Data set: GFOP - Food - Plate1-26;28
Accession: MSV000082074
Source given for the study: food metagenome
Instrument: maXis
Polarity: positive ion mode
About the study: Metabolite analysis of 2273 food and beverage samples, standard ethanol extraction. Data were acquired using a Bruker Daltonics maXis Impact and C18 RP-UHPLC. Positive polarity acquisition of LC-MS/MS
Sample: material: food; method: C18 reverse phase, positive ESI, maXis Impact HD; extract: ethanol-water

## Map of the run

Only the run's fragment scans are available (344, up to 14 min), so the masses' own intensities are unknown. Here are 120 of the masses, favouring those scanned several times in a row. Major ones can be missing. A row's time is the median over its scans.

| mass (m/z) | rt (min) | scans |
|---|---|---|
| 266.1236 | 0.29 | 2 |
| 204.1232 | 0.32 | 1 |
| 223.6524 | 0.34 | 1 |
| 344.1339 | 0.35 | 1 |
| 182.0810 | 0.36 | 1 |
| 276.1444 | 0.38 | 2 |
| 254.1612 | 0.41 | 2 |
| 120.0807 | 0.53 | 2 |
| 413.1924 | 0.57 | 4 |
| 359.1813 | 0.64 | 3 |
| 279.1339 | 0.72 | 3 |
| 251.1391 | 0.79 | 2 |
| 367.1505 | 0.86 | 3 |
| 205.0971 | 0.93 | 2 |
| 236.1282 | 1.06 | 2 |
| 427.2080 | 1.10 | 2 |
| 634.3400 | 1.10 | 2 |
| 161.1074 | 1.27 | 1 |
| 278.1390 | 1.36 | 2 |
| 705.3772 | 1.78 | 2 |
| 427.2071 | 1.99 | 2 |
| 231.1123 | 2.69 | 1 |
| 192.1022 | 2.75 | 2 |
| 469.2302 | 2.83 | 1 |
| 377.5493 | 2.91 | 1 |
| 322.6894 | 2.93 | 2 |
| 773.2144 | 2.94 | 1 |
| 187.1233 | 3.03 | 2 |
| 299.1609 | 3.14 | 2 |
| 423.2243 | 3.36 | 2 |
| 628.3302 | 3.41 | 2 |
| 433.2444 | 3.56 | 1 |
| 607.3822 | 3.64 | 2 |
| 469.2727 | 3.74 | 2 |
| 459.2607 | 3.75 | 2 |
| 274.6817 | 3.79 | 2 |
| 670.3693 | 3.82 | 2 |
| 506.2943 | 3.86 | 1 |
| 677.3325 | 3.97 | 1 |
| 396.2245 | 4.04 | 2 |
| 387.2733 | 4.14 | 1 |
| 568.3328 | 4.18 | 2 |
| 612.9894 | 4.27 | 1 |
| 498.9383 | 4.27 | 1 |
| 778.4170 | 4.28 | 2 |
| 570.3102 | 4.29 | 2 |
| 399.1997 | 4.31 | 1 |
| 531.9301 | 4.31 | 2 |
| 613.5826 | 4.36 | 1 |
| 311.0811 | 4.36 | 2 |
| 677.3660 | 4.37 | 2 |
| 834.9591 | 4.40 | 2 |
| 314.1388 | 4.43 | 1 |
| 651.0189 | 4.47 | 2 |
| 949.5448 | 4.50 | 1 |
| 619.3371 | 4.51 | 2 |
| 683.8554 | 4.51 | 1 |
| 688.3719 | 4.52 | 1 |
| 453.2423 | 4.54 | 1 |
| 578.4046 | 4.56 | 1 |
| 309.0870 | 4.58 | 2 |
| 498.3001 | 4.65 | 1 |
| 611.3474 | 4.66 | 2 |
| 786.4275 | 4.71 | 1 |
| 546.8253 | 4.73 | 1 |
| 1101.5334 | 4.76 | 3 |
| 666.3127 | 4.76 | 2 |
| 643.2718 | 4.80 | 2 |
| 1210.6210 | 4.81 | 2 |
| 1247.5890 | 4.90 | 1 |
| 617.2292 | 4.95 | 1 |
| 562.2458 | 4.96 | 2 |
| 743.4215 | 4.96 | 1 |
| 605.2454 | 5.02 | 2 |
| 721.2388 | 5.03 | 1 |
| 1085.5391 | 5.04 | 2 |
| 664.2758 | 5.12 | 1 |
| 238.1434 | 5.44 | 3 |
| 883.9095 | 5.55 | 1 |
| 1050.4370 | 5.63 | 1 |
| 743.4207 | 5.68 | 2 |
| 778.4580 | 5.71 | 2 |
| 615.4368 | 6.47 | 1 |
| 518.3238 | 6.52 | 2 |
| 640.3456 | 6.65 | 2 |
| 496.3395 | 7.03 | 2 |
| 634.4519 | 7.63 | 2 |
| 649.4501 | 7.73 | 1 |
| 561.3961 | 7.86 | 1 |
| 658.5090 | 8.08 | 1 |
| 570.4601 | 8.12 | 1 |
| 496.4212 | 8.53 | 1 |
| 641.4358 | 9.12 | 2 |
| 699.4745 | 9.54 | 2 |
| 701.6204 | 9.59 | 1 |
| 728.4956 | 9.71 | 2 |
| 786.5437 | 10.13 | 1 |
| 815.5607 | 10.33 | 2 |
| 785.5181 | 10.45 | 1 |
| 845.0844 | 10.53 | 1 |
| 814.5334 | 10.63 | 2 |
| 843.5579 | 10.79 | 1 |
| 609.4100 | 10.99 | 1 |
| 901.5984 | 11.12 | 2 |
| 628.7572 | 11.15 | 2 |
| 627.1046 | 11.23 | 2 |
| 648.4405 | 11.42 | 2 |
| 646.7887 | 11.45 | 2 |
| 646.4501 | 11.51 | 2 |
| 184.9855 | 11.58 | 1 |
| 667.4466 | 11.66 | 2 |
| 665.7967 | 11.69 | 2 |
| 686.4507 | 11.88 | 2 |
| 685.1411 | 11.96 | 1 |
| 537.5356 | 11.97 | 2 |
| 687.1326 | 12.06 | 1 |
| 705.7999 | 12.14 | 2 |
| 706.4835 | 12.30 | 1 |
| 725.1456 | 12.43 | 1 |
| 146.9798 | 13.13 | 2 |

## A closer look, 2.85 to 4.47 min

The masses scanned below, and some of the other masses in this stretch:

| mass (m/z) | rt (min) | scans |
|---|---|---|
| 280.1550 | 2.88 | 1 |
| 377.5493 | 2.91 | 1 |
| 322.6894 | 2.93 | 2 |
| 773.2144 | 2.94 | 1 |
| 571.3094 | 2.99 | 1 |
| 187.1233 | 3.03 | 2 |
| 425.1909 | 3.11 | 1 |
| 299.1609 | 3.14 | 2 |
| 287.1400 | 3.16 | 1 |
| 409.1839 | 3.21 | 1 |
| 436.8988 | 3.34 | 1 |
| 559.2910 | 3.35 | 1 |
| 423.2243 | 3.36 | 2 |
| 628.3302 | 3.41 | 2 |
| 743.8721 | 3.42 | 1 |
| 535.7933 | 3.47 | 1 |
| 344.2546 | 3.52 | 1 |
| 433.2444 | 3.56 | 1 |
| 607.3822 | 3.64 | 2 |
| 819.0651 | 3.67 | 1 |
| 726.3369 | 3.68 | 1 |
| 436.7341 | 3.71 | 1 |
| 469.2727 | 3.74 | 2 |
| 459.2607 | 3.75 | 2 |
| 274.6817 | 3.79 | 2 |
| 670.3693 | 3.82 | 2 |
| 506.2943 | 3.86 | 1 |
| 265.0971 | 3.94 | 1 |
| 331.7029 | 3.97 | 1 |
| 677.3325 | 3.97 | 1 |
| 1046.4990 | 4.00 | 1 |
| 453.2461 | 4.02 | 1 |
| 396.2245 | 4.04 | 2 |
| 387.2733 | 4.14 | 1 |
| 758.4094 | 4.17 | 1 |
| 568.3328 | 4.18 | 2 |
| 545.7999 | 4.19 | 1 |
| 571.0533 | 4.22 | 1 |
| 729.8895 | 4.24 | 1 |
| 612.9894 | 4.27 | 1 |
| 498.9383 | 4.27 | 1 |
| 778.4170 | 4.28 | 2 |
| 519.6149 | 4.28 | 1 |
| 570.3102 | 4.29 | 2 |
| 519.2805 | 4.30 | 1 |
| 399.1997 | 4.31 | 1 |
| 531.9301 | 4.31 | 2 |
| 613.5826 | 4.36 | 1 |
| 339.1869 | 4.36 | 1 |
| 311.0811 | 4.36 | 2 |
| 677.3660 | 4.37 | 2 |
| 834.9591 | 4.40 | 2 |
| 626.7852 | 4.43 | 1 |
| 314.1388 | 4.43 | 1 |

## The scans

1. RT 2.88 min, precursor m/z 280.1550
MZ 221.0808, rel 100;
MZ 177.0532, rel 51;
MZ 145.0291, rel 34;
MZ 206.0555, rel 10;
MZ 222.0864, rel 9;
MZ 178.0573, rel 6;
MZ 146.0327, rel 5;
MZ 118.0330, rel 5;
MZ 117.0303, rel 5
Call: Tentative composition C15H22NO4+. This scan alone may not settle the call. Confidence 0.54.
Fragment ions: 145.0291 C9H5O2+; 221.0808 C12H13O4+ (loss of C3H9N)

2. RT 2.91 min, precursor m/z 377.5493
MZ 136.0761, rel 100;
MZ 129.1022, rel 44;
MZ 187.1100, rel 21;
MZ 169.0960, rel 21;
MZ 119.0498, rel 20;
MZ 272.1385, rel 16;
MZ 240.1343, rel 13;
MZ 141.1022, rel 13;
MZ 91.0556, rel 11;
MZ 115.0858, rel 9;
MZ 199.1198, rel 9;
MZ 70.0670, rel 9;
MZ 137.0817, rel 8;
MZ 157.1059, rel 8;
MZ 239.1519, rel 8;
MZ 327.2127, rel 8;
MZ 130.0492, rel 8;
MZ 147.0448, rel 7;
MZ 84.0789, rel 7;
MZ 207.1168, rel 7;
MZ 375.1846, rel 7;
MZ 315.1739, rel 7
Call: Small ions: 141.1022 C7H13N2O+, 136.0761 C8H10NO+, 130.0492 C5H8NO3+, 129.1022 C6H13N2O+, 115.0858 C5H11N2O+.

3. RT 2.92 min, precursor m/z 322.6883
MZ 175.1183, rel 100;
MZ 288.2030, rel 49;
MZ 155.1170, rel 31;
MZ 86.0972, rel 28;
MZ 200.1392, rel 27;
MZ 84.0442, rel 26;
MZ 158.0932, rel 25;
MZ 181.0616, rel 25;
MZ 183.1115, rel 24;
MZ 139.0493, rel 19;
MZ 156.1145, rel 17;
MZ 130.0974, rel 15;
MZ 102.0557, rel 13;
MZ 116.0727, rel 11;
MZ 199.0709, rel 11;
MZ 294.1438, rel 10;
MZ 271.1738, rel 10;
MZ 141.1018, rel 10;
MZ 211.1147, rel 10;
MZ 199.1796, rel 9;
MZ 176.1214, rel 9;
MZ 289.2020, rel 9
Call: Small ions: 84.0442 C4H6NO+.

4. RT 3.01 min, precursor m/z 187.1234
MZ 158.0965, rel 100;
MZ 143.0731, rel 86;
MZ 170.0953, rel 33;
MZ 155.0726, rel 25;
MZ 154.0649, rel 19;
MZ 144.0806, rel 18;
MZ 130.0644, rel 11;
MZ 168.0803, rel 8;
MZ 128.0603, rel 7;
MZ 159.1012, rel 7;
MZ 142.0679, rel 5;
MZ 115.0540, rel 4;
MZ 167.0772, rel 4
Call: [M+H]+ of C12H14N2; best candidate, uncertain: Tetrahydroharman, CC1NCCc2c1[nH]c1ccccc21. Confidence 0.63.
Chance of each structure for C12H14N2 [M+H]+: Tetrahydroharman, CC1NCCc2c1[nH]c1ccccc21 0.63; 1-methyl-2,3,4,5-tetrahydro-1H-pyrido[4,3-b]indole, CC1NCCc2[nH]c3ccccc3c21 0.06; other 0.31
Fragment ions: 115.0540 C9H7+ (loss of C3H8N2); 130.0644 C9H8N+ (loss of C3H7N); 143.0731 C10H9N+•; 144.0806 C10H10N+ (loss of C2H5N); 155.0726 C11H9N+•; 158.0965 C11H12N+ (loss of CH3N)

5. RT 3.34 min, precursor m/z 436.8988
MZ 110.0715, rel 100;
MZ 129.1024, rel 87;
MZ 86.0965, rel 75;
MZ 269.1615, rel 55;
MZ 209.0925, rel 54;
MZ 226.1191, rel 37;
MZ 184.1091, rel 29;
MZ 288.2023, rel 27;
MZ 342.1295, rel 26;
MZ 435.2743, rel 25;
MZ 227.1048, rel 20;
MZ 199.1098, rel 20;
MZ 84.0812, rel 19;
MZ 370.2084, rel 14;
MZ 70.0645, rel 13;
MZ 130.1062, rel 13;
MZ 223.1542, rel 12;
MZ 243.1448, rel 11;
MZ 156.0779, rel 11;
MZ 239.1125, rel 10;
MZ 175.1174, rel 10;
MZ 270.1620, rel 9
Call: Small ions: 129.1024 C6H13N2O+, 110.0715 C5H8N3+, 86.0965 C5H12N+, 84.0812 C5H10N+, 70.0645 C4H8N+.

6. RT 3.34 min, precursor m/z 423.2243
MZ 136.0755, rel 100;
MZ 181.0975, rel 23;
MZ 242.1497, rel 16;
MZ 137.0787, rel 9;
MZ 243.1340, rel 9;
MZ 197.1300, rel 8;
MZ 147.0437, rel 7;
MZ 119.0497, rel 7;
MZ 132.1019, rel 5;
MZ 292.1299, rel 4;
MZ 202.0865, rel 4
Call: [M+H]+ of C20H30N4O6; a weak lead is Tyr-Gln-Leu, CC(C)CC(NC(=O)C(CCC(N)=O)NC(=O)C(N)Cc1ccc(O)cc1)C(=O)O or something close to it. Confidence 0.52. Likely class: Carboxylic acids and derivatives.
Chance of each structure for C20H30N4O6 [M+H]+: Tyr-Gln-Leu, CC(C)CC(NC(=O)C(CCC(N)=O)NC(=O)C(N)Cc1ccc(O)cc1)C(=O)O 0.34; Tyr-Gln-Ile, CCC(C)C(NC(=O)C(CCC(N)=O)NC(=O)C(N)Cc1ccc(O)cc1)C(=O)O 0.11; other 0.55
Fragment ions: 119.0497 C8H7O+; 132.1019 C6H14NO2+; 136.0755 C8H10NO+; 147.0437 C9H7O2+; 181.0975 C9H13N2O2+; 202.0865 C12H12NO2+; 242.1497 C11H20N3O3+ (loss of C9H11NO3); 243.1340 C11H19N2O4+ (loss of C9H12N2O2); 292.1299 C14H18N3O4+ (loss of C6H13NO2)

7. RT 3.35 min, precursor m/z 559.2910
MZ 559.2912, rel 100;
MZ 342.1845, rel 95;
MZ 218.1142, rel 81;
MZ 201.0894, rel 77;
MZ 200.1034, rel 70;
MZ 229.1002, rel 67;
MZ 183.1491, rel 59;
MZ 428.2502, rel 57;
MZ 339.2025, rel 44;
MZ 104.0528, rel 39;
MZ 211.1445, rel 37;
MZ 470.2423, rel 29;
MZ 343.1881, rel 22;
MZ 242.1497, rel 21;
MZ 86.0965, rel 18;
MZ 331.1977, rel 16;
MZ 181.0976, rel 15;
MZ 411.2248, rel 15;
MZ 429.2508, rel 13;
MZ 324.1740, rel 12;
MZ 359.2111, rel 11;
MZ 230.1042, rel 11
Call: C24H43N6O7S+; most likely C24H42N6O7S as [M+H]+. No structure assigned. Confidence 0.96.
Chance of each structure for C24H42N6O7S [M+H]+: CCC(C)C(NC(=O)C1CCCN1C(=O)C(N)CCSC)C(=O)NC(CCC(N)=O)C(=O)NC(C)C(=O)O 0.29; CSCCC(N)C(=O)N1CCCC1C(=O)NC(CC(C)C)C(=O)NC(CCC(N)=O)C(=O)NC(C)C(=O)O (in silico) 0.05; other 0.66
Fragment ions: 86.0965 C5H12N+; 104.0528 C4H10NS+; 181.0976 C9H13N2O2+; 183.1491 C10H19N2O+; 200.1034 C8H14N3O3+; 201.0894 C11H11N3O+•; 211.1445 C11H19N2O2+; 218.1142 C8H16N3O4+; 242.1497 C11H20N3O3+; 324.1740 C16H26N3O2S+; 331.1977 C14H27N4O5+; 339.2025 C16H27N4O4+; 342.1845 C16H28N3O3S+; 359.2111 C16H31N4O3S+; 428.2502 C19H34N5O6+ (loss of C5H9NOS); 470.2423 C21H36N5O5S+ (loss of C3H7NO2); 559.2912 precursor

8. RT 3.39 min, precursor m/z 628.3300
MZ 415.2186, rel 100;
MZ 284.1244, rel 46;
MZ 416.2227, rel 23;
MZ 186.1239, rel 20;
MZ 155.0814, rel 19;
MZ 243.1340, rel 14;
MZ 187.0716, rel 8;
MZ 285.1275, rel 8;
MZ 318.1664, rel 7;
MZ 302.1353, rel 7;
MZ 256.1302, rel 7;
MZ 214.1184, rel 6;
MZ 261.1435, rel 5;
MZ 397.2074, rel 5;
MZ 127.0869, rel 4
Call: C27H46N7O10+; most likely C27H45N7O10 as [M+H]+. No structure assigned. Confidence 0.99.
Chance of each structure for C27H45N7O10 [M+H]+: CCC(C)C(NC(=O)C(CCC(=O)O)NC(=O)CNC(=O)C1CCCN1C(=O)C(NC(=O)C(N)CC(N)=O)C(C)C)C(=O)O (in silico) 0.08; CC(C)CC(NC(=O)C(CCC(=O)O)NC(=O)CNC(=O)C1CCCN1C(=O)C(NC(=O)C(N)CC(N)=O)C(C)C)C(=O)O (in silico) 0.03; other 0.89
Fragment ions: 127.0869 C6H11N2O+; 155.0814 C7H11N2O2+; 186.1239 C8H16N3O2+; 214.1184 C9H16N3O3+; 243.1340 C11H19N2O4+; 256.1302 C12H14N7+; 261.1435 C11H21N2O5+; 415.2186 C18H31N4O7+

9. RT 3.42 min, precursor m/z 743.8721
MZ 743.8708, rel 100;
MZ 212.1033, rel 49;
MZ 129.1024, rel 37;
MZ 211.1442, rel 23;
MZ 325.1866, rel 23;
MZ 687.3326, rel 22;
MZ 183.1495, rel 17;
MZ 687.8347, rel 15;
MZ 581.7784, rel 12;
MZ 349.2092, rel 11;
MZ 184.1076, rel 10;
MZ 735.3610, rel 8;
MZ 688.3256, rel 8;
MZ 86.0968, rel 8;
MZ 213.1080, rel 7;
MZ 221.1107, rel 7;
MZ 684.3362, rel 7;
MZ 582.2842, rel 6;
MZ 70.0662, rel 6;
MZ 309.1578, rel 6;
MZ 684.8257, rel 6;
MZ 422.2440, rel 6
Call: Small ions: 129.1024 C6H13N2O+, 86.0968 C5H12N+.

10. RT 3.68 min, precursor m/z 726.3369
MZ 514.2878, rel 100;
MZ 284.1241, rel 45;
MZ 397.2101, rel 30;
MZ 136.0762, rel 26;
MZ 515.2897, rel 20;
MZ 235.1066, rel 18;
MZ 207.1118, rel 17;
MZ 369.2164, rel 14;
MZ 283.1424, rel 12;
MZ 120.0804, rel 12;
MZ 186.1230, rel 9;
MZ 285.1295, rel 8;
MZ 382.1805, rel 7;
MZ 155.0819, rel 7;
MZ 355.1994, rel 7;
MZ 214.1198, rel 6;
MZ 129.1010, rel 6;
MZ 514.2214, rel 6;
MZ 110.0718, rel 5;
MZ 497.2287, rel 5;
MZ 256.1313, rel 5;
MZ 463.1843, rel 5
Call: Small ions: 155.0819 C7H11N2O2+, 136.0762 C8H10NO+, 120.0804 C8H10N+.

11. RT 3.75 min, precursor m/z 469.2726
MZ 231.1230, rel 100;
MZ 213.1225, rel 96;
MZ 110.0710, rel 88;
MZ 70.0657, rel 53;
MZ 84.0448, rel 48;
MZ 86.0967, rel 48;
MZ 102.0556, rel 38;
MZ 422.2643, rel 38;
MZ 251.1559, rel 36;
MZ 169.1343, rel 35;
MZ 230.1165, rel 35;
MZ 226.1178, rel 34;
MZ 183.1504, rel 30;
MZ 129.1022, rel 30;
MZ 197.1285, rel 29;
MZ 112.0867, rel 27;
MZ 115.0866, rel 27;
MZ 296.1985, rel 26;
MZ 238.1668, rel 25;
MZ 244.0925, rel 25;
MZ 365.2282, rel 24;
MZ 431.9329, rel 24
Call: Small ions: 129.1022 C6H13N2O+, 115.0866 C5H11N2O+, 112.0867 C5H10N3+, 110.0710 C5H8N3+, 102.0556 C4H8NO2+, 86.0967 C5H12N+, 84.0448 C4H6NO+, 70.0657 C4H8N+.

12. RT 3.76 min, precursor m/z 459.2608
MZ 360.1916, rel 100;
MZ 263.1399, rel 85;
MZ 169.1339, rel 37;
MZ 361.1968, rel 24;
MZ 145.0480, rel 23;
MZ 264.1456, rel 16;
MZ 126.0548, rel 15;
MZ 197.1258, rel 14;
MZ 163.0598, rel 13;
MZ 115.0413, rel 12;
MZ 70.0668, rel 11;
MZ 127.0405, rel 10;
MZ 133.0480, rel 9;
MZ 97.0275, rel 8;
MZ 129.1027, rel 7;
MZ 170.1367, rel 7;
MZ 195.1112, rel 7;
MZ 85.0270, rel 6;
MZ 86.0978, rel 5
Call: C24H35N4O5+; most likely C24H34N4O5 as [M+H]+. No structure assigned. Confidence 0.94.
Chance of each structure for C24H34N4O5 [M+H]+: CC(C)C(N)C(=O)N1CCCC1C(=O)N1CCCC1C(=O)NC(Cc1ccccc1)C(=O)O (in silico) 0.22; other 0.78
Fragment ions: 97.0275 C5H5O2+; 115.0413 C8H5N+•; 126.0548 C6H8NO2+; 129.1027 C6H13N2O+; 163.0598 C6H11O5+; 169.1339 C9H17N2O+; 263.1399 C14H19N2O3+ (loss of C10H16N2O2); 360.1916 C19H26N3O4+ (loss of C5H9NO)

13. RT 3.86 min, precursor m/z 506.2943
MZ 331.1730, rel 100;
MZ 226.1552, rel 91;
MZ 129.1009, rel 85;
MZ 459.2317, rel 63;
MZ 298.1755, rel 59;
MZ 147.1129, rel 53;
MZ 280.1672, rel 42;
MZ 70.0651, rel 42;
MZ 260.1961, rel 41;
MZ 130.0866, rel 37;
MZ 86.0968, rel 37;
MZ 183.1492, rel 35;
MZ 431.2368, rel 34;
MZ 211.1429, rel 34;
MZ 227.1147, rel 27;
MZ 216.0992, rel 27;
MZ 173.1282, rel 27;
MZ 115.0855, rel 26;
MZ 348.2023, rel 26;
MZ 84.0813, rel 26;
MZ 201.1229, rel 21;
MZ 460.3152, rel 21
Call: Small ions: 173.1282 C8H17N2O2+, 147.1129 C6H15N2O2+, 130.0866 C6H12NO2+, 86.0968 C5H12N+, 84.0813 C5H10N+, 70.0651 C4H8N+.

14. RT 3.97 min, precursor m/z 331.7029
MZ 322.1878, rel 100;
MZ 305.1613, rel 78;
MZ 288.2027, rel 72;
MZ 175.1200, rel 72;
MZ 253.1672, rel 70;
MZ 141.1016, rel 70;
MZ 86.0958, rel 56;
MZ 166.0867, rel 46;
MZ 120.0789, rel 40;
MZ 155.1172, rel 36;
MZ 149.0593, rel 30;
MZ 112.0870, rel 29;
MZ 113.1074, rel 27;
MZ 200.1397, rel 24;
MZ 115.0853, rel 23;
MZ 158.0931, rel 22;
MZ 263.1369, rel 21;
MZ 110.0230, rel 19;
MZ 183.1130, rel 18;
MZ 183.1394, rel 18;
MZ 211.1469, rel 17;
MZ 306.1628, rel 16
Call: Small ions: 113.1074 C6H13N2+, 112.0870 C5H10N3+, 110.0230 C5H4NO2+, 86.0958 C5H12N+.

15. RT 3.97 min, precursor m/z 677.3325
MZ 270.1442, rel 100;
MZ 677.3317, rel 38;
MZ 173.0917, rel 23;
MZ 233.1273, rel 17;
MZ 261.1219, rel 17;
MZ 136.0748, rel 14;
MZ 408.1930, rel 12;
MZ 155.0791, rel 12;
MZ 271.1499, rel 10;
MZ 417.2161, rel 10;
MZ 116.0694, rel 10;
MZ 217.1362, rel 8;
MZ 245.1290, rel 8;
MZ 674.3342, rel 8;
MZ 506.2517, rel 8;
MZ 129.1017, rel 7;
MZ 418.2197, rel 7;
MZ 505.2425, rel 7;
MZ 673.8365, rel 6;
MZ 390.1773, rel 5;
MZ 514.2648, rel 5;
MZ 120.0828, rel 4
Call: Likely NC(Cc1ccc(O)cc1)C(=O)N1CCCC1C(=O)NC(Cc1ccccc1)C(=O)N1CCCC1C(=O)NCC(=O)N1CCCC1C(=O)O or a close isomer (C35H44N6O8, [M+H]+). Confidence 0.72.
Fragment ions: 129.1017 C6H13N2O+; 136.0748 C8H10NO+; 155.0791 C5H9N5O+•; 173.0917 C7H13N2O3+; 245.1290 C14H17N2O2+; 261.1219 C12H15N5O2+•; 270.1442 C12H20N3O4+; 390.1773 C18H24N5O5+; 417.2161 C26H29N2O3+; 418.2197 C18H32N3O8+; 505.2425 C28H33N4O5+ (loss of C7H12N2O3); 514.2648 C26H36N5O6+ (loss of C9H9NO2); 677.3317 precursor

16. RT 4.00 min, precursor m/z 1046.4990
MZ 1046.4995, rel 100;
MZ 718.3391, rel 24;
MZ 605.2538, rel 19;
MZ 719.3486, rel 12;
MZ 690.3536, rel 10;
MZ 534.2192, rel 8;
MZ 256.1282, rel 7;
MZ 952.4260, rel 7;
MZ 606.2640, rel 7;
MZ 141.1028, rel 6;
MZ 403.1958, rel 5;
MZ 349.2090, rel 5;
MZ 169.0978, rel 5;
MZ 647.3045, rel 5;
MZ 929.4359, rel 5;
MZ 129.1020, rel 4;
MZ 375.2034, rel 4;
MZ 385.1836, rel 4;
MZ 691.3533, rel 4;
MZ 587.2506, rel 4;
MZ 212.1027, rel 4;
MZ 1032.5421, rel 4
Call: Small ions: 141.1028 C7H13N2O+, 129.1020 C6H13N2O+.

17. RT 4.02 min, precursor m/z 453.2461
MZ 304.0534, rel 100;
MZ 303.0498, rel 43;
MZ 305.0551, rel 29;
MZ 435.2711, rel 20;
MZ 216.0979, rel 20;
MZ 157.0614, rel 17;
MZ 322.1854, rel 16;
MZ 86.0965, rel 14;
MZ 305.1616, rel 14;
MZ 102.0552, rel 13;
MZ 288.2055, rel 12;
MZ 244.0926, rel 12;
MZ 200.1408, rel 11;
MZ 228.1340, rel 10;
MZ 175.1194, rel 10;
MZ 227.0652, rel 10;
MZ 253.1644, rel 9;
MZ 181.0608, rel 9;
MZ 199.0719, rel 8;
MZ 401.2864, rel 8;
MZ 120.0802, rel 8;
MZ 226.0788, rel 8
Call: Small ions: 120.0802 C8H10N+, 102.0552 C4H8NO2+, 86.0965 C5H12N+.

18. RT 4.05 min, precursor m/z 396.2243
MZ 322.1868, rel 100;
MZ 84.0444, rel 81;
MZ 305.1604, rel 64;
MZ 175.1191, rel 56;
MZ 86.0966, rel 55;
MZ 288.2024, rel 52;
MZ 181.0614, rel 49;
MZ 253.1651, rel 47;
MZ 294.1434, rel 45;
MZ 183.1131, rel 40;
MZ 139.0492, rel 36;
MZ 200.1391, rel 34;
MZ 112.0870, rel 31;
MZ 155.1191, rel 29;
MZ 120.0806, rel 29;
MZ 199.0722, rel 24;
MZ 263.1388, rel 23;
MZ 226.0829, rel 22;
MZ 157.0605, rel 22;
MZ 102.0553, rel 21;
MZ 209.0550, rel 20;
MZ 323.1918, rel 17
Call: Losses from the precursor: C3H9NO2 to 305.1604. Small ions: 157.0605 C6H9N2O3+, 120.0806 C8H10N+, 112.0870 C5H10N3+, 102.0553 C4H8NO2+, 86.0966 C5H12N+, 84.0444 C4H6NO+. Candidate ion formulas, none certain: C18H30N5O5+ 0.21.

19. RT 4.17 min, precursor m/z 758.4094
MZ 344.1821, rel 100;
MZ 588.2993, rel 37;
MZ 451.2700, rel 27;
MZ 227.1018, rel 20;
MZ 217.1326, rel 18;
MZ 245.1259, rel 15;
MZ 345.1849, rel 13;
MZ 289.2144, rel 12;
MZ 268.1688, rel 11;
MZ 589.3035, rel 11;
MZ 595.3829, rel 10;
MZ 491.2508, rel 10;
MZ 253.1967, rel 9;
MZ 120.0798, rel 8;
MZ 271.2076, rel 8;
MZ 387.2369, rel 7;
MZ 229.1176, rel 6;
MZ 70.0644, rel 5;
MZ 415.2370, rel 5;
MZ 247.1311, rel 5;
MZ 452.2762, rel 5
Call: C37H56N7O10+; most likely C37H55N7O10 as [M+H]+. No structure assigned. Confidence 0.84.
Chance of each structure for C37H55N7O10 [M+H]+: CC(NC(=O)C(N)C(C)C)C(=O)N1CCCC1C(=O)NC(Cc1ccccc1)C(=O)N1CCCC1C(=O)NC(CCC(=O)O)C(=O)NC(C(=O)O)C(C)C (in silico) 0.22; other 0.78
Fragment ions: 70.0644 C4H8N+; 120.0798 C8H10N+; 217.1326 C13H17N2O+; 227.1018 C10H15N2O4+; 229.1176 C10H17N2O4+; 268.1688 C18H22NO+; 387.2369 C20H35O7+; 415.2370 C27H31N2O2+; 491.2508 C24H35N4O7+; 588.2993 C24H42N7O10+ (loss of C13H14)

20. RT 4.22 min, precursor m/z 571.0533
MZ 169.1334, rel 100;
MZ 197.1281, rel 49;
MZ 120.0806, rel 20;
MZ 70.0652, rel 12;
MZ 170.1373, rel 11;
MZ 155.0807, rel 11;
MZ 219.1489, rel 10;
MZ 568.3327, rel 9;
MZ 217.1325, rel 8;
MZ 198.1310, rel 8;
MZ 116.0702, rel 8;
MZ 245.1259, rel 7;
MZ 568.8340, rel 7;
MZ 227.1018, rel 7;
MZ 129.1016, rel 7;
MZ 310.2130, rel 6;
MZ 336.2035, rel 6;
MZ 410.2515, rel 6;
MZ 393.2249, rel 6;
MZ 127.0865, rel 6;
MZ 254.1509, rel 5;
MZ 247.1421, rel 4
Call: Small ions: 169.1334 C9H17N2O+, 127.0865 C6H11N2O+, 120.0806 C8H10N+, 116.0702 C5H10NO2+, 70.0652 C4H8N+. Candidate ion formulas, none certain: C17H19N2O20+ 0.16.

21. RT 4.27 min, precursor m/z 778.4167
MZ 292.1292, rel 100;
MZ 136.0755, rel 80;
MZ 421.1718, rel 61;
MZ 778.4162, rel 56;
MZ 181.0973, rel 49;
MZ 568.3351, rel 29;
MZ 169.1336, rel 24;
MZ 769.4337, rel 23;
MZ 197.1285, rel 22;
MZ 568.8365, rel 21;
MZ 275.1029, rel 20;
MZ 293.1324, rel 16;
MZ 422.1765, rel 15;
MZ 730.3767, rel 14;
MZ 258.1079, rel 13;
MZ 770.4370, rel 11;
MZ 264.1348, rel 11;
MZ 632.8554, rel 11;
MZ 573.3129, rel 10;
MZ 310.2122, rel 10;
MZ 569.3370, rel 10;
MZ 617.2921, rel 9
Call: Small ions: 169.1336 C9H17N2O+, 136.0755 C8H10NO+.

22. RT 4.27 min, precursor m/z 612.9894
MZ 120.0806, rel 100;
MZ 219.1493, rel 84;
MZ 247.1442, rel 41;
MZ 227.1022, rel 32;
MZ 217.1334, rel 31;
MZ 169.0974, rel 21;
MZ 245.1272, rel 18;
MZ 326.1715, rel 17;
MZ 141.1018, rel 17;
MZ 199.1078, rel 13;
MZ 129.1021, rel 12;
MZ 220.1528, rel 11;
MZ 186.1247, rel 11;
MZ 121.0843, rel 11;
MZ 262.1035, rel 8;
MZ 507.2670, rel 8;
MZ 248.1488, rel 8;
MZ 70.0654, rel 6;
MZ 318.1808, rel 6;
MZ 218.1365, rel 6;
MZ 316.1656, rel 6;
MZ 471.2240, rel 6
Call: Small ions: 169.0974 C8H13N2O2+, 129.1021 C6H13N2O+, 120.0806 C8H10N+, 70.0654 C4H8N+.

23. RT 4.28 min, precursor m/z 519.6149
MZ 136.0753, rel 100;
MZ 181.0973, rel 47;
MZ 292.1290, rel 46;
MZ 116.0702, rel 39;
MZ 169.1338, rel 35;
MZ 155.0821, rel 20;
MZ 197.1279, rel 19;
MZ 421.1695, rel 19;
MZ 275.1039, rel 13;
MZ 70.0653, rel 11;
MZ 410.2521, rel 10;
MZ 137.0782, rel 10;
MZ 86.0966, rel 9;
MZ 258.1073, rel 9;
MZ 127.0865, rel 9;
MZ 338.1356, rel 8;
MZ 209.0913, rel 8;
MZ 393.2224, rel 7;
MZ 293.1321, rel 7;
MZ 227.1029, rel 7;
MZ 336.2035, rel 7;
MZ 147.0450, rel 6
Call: Small ions: 169.1338 C9H17N2O+, 136.0753 C8H10NO+, 127.0865 C6H11N2O+, 116.0702 C5H10NO2+, 86.0966 C5H12N+, 70.0653 C4H8N+.

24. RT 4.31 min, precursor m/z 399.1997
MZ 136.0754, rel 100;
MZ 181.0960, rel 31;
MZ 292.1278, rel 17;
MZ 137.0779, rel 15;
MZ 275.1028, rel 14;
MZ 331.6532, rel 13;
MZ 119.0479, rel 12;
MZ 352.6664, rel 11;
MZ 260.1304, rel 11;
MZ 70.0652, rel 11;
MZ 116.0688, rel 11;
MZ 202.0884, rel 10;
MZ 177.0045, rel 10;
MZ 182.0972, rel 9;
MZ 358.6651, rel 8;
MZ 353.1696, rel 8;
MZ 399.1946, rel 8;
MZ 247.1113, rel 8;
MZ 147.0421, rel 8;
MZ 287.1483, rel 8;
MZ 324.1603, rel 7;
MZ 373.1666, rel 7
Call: Small ions: 136.0754 C8H10NO+, 70.0652 C4H8N+.

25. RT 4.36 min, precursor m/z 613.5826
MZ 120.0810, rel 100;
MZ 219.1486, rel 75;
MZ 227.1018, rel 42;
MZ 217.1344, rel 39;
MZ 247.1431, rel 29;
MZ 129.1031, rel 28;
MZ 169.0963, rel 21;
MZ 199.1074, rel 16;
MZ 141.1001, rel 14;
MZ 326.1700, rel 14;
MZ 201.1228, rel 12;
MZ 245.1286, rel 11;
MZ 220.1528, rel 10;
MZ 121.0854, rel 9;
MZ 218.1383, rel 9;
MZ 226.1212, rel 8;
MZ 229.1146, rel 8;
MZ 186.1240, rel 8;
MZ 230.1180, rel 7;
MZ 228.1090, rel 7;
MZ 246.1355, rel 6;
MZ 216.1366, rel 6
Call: Small ions: 120.0810 C8H10N+.

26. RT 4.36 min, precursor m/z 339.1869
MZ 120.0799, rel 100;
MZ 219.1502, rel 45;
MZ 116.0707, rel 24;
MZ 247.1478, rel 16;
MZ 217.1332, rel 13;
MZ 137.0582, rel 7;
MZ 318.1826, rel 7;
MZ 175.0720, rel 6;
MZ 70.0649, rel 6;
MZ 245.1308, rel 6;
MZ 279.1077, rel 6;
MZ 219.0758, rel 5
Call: Small ions: 116.0707 C5H10NO2+, 70.0649 C4H8N+.

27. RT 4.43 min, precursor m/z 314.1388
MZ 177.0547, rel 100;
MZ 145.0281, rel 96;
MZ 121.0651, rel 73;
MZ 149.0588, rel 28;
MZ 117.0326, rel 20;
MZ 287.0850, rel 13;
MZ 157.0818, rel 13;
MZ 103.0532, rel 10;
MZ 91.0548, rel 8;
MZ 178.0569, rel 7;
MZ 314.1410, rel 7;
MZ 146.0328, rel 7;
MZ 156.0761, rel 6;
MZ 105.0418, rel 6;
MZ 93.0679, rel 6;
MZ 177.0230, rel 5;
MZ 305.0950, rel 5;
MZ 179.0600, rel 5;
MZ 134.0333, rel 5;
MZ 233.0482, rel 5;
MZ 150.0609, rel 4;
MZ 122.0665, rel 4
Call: Putatively feruloyltyramine (C18H19NO4, [M+H]+): COc1cc(C=CC(=O)NCCc2ccc(O)cc2)ccc1O.
Fragment ions: 91.0548 C7H7+ benzyl/tropylium; 103.0532 C8H7+; 117.0326 C8H5O+ (loss of C10H15NO3); 121.0651 C8H9O+ (*CCc1ccc(O)cc1); 145.0281 C9H5O2+ (loss of C9H15NO2); 149.0588 C9H9O2+ (*C=Cc1ccc(O)c(OC)c1); 177.0547 C10H9O3+ feruloyl acylium; 314.1410 precursor

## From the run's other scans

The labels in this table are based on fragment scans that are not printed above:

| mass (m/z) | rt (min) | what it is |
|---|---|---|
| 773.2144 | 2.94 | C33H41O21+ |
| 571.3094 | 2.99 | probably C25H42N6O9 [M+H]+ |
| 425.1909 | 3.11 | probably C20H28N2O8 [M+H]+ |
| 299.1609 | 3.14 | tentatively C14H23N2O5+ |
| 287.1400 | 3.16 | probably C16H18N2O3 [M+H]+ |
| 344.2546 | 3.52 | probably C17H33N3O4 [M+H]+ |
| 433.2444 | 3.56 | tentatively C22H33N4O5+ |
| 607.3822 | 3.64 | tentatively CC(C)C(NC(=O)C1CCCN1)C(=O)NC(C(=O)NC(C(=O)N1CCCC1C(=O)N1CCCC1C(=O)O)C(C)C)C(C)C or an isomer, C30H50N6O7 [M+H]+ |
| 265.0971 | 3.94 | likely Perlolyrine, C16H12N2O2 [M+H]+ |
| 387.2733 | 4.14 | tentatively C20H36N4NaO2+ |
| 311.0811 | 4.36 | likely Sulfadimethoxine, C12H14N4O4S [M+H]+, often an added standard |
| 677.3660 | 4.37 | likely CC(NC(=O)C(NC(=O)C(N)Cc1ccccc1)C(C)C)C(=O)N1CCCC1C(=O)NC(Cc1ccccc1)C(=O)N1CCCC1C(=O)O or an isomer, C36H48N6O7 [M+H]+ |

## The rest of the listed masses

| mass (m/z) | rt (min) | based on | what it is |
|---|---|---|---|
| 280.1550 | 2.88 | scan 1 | tentatively C15H22NO4+ |
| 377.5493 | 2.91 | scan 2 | unlabelled |
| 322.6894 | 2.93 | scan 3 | unlabelled |
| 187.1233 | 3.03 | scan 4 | tentatively Tetrahydroharman, C12H14N2 [M+H]+ |
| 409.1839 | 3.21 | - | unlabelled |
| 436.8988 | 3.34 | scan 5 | unlabelled |
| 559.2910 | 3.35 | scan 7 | probably C24H42N6O7S [M+H]+ |
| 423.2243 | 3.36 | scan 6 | tentatively Tyr-Gln-Leu or an isomer, C20H30N4O6 [M+H]+ |
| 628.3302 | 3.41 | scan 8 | probably C27H45N7O10 [M+H]+ |
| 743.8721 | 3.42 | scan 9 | unlabelled |
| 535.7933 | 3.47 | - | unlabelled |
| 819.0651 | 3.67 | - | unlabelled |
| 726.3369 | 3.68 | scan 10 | unlabelled |
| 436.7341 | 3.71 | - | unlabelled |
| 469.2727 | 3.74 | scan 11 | unlabelled |
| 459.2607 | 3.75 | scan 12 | probably C24H34N4O5 [M+H]+ |
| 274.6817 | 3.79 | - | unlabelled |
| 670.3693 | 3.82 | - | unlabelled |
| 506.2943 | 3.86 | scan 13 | unlabelled |
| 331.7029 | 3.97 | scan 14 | unlabelled |
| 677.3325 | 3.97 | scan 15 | likely NC(Cc1ccc(O)cc1)C(=O)N1CCCC1C(=O)NC(Cc1ccccc1)C(=O)N1CCCC1C(=O)NCC(=O)N1CCCC1C(=O)O or an isomer, C35H44N6O8 [M+H]+ |
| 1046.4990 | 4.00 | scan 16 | unlabelled |
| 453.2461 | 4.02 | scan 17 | unlabelled |
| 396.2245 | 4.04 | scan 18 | unlabelled |
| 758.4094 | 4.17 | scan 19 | probably C37H55N7O10 [M+H]+ |
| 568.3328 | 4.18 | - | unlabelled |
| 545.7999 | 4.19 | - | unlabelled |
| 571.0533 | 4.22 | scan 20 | unlabelled |
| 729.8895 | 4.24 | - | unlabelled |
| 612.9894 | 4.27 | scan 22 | unlabelled |
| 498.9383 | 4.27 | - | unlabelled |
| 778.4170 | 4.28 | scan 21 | unlabelled |
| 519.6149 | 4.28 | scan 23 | unlabelled |
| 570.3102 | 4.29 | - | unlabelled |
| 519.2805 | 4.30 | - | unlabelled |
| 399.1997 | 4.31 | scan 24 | unlabelled |
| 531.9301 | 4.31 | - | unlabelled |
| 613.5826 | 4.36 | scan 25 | unlabelled |
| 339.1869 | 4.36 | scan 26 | unlabelled |
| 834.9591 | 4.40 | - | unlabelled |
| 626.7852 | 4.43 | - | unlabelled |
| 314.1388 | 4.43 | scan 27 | putatively feruloyltyramine, C18H19NO4 [M+H]+ |